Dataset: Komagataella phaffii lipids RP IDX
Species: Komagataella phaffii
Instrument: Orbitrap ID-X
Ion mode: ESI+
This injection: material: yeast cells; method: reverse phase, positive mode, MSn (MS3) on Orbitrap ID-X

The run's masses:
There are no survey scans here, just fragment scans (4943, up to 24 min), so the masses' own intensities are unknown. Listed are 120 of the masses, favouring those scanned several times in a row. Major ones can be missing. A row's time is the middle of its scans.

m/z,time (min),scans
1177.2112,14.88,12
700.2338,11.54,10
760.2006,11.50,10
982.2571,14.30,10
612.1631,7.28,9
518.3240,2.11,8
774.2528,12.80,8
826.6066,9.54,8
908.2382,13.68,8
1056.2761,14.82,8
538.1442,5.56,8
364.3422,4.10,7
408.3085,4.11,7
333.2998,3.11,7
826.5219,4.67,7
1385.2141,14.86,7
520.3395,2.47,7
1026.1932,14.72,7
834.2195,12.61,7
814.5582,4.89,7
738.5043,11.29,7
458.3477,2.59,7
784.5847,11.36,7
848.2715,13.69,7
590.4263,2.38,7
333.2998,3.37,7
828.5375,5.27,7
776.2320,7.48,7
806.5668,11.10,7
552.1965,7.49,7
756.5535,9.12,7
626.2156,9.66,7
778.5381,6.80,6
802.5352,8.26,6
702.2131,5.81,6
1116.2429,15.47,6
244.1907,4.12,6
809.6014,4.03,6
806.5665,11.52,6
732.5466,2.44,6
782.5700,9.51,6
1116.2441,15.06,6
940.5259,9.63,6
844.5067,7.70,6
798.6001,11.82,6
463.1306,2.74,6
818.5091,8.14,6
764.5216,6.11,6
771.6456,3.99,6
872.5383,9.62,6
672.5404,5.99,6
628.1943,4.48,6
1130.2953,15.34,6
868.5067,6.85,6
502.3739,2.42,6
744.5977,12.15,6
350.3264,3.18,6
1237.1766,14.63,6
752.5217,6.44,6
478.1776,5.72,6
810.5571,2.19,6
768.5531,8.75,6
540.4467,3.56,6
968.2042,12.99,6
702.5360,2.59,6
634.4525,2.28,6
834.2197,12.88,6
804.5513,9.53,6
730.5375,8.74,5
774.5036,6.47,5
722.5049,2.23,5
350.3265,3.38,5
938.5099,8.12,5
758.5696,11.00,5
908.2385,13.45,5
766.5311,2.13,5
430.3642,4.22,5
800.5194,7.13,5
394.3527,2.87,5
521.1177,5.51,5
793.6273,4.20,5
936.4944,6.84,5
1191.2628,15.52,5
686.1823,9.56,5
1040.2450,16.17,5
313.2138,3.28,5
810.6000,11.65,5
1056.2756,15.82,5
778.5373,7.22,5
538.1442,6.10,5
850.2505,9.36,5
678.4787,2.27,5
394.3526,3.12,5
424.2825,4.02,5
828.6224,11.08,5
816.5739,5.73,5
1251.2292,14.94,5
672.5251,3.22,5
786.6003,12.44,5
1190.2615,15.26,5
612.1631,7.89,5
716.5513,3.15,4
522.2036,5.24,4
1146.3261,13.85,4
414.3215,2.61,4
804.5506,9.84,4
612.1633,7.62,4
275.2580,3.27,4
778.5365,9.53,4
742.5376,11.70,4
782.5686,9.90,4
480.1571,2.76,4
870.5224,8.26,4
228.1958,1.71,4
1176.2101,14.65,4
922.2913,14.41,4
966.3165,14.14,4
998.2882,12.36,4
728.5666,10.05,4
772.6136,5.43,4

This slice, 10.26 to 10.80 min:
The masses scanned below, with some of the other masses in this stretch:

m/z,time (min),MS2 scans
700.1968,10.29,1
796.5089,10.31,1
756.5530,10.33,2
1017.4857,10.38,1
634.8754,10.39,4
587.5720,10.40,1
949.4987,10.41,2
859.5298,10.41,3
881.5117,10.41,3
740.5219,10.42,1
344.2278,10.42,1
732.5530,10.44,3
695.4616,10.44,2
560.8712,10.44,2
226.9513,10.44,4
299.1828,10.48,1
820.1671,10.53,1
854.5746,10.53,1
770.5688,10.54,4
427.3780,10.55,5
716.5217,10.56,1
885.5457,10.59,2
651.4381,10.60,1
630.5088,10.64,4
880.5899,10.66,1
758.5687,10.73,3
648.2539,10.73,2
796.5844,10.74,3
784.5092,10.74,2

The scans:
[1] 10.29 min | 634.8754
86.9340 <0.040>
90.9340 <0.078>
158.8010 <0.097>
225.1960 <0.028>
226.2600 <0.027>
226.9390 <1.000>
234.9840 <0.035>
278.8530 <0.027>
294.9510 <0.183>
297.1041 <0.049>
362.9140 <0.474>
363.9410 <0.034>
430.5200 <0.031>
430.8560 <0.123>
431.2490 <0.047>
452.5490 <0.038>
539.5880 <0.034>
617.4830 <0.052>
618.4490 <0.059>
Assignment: Likely salt cluster ion.

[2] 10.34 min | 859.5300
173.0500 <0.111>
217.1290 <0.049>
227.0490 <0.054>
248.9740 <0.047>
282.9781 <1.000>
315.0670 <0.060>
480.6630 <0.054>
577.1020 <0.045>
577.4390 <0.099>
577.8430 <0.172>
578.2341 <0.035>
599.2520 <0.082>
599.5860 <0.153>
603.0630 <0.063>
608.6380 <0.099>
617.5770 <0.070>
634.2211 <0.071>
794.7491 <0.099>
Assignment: Tentative composition C43H81NaO13P+. A better scan would help confirm this.

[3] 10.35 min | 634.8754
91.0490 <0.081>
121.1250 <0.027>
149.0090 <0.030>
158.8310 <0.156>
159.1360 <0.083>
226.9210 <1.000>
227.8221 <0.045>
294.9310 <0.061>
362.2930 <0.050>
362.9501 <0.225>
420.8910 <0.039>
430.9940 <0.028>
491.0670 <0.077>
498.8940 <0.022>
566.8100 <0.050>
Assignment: Likely salt cluster ion.

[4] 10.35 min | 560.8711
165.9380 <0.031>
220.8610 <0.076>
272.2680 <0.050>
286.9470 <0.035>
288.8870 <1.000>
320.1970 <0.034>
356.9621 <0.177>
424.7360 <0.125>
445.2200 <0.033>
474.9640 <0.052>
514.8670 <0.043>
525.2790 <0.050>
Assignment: Likely inorganic or metal-containing ion.

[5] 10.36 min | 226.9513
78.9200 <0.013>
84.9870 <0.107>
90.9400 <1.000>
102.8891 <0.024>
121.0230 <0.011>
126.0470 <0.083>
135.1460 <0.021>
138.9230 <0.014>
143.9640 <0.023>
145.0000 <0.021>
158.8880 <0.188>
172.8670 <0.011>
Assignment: Likely salt cluster ion.

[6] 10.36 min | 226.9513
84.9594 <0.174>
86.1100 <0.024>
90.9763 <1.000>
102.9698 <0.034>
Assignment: Likely salt cluster ion.

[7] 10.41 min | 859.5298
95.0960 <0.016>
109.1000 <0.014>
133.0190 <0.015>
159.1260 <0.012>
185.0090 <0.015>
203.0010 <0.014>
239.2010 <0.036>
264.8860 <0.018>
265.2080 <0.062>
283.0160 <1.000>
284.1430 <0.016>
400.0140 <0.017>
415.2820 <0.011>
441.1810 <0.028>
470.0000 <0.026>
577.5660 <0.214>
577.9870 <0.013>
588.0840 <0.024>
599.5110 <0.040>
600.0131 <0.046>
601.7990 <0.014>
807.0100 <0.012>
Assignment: Tentative composition C43H81NaO13P+.

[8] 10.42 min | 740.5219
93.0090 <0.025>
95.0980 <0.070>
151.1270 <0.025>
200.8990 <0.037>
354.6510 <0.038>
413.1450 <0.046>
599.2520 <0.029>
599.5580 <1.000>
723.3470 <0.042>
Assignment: Tentative composition C41H75NO8P+.

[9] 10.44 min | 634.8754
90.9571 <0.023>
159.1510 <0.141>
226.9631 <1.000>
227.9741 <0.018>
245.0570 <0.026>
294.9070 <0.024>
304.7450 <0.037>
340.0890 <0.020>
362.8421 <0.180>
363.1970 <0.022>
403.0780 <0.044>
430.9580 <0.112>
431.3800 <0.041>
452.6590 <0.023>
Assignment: Likely salt cluster ion.

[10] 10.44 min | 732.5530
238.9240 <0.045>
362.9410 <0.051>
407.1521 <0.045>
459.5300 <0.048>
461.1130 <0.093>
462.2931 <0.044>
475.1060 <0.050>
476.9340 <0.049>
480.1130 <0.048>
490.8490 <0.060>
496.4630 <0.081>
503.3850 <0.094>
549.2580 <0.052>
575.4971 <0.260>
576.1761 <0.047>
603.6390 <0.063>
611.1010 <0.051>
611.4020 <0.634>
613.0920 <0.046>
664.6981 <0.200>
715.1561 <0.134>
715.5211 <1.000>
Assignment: Tentative composition C40H79NO8P+. A better scan would help confirm this.

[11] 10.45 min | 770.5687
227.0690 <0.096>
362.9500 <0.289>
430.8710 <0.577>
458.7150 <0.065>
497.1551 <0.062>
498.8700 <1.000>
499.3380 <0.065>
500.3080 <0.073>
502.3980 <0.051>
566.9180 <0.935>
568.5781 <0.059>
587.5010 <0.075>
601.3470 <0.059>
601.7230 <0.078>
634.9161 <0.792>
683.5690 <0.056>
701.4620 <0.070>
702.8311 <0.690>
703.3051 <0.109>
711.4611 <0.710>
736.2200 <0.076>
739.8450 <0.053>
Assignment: Tentative composition C43H81NO8P+. Much of the strong signal is not assigned to this ion.

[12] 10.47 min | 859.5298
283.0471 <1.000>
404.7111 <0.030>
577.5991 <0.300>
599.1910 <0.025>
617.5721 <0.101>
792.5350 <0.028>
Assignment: Tentative composition C43H81NaO13P+. A better scan would help confirm this.

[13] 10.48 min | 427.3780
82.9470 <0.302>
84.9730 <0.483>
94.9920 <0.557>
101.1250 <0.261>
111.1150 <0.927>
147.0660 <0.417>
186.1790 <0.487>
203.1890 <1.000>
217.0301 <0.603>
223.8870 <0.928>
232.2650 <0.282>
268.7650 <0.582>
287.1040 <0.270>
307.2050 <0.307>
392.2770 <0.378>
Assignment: Tentative composition C26H51O4+. A better scan would help confirm this.

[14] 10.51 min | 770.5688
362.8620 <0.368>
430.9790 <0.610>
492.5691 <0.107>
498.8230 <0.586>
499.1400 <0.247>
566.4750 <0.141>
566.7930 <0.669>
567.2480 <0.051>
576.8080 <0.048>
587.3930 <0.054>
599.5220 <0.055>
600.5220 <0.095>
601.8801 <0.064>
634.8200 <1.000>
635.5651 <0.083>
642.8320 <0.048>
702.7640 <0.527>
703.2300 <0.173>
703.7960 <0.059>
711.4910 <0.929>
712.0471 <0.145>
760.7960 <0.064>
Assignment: Tentative composition C43H81NO8P+. Much of the strong signal is not assigned to this ion.

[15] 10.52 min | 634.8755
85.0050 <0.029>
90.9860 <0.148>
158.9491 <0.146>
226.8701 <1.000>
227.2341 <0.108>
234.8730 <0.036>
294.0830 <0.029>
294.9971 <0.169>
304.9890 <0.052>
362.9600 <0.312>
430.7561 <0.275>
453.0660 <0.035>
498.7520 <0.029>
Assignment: Likely salt cluster ion.

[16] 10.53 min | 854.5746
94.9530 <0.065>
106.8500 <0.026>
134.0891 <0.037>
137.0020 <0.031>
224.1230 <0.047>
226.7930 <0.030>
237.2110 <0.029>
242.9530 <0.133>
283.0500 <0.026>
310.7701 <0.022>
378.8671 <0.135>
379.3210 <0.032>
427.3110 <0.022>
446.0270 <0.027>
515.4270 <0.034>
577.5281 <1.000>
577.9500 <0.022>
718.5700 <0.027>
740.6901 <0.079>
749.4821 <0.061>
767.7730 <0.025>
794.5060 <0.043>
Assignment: Tentative composition C43H85NO13P+. Another ion of the same compound would help confirm this.

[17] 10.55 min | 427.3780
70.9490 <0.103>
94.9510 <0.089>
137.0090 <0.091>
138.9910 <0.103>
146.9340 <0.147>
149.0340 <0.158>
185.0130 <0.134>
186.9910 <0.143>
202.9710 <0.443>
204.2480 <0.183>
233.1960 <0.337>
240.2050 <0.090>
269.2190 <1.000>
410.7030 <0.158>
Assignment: Tentative composition C26H51O4+. A better scan would help confirm this.

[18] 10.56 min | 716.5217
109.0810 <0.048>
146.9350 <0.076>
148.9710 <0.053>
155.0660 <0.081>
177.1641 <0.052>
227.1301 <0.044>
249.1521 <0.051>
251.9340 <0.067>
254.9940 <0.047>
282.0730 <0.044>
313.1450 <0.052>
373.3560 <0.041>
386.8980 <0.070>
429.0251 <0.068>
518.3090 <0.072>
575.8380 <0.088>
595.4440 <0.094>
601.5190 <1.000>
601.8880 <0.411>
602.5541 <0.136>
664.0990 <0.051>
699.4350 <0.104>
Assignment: Assigned product ions: 282.0730 C9H17NO7P+, 177.1641 C13H21+. Tentative composition C39H75NO8P+.

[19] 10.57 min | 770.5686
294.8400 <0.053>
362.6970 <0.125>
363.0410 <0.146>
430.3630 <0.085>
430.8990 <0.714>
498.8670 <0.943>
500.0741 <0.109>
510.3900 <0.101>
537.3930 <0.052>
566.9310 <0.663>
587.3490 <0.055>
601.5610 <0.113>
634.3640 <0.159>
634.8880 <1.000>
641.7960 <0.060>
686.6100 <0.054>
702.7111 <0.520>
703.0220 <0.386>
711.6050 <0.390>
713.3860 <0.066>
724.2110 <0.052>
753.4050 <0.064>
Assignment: Tentative composition C43H81NO8P+. Much of the strong signal is not assigned to this ion.

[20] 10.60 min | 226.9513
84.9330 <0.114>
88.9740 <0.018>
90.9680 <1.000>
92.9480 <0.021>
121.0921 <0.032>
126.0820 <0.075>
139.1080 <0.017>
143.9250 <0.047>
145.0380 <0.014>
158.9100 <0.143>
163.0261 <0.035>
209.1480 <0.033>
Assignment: Likely salt cluster ion.

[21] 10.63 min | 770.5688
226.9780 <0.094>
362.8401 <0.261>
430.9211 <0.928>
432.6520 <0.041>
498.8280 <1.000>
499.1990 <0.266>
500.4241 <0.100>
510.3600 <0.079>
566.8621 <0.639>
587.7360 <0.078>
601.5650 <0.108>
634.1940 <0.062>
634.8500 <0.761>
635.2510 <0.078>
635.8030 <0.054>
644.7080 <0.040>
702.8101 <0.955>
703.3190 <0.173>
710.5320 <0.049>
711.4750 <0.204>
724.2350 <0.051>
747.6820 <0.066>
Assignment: Tentative composition C43H81NO8P+. Much of the strong signal is not assigned to this ion.

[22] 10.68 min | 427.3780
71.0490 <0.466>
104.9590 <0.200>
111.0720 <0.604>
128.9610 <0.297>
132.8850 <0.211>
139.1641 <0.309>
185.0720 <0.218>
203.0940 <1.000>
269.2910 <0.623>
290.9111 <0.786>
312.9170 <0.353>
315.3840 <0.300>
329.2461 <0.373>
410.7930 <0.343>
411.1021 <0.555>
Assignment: Tentative composition C26H51O4+. A better scan would help confirm this. Much of the strong signal is not assigned to this ion.

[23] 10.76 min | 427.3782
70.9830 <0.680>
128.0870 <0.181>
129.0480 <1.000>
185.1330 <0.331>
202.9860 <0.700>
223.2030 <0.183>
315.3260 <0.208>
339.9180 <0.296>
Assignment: Tentative composition C26H51O4+. A better scan would help confirm this.

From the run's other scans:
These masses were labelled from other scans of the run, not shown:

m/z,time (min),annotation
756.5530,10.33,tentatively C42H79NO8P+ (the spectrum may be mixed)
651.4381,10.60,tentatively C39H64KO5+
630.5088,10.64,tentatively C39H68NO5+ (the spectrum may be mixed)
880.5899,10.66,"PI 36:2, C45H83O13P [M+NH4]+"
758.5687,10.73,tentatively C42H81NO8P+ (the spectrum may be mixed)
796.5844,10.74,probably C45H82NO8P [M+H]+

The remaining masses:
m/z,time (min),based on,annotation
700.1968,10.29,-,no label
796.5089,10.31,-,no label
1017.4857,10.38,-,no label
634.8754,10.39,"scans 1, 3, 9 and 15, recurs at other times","probably a salt cluster ion (perhaps background, or a peak's tail)"
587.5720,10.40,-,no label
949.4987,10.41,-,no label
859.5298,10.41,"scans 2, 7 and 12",tentatively C43H81NaO13P+
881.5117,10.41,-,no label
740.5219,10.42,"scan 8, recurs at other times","tentatively C41H75NO8P+ (perhaps background, or a peak's tail)"
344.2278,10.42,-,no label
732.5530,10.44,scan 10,tentatively C40H79NO8P+
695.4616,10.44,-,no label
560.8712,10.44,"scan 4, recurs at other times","probably an inorganic or metal-containing ion (perhaps background, or a peak's tail)"
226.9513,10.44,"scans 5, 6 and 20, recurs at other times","probably a salt cluster ion (perhaps background, or a peak's tail)"
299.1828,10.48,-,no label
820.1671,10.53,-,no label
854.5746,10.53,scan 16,tentatively C43H85NO13P+
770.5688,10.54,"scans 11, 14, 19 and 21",tentatively C43H81NO8P+ (the spectrum may be mixed)
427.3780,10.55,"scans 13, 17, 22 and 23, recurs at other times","tentatively C26H51O4+ (perhaps background, or a peak's tail)"
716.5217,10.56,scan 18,tentatively C39H75NO8P+
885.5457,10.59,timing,probably [M+Na]+ of the molecule that gives 880.5899 (PI 36:2)
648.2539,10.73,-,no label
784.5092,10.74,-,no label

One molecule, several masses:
- At 10.66 min, 2 masses probably come from one molecule, PI 36:2 (C45H83O13P): 880.5899 [M+NH4]+ and 885.5457 [M+Na]+.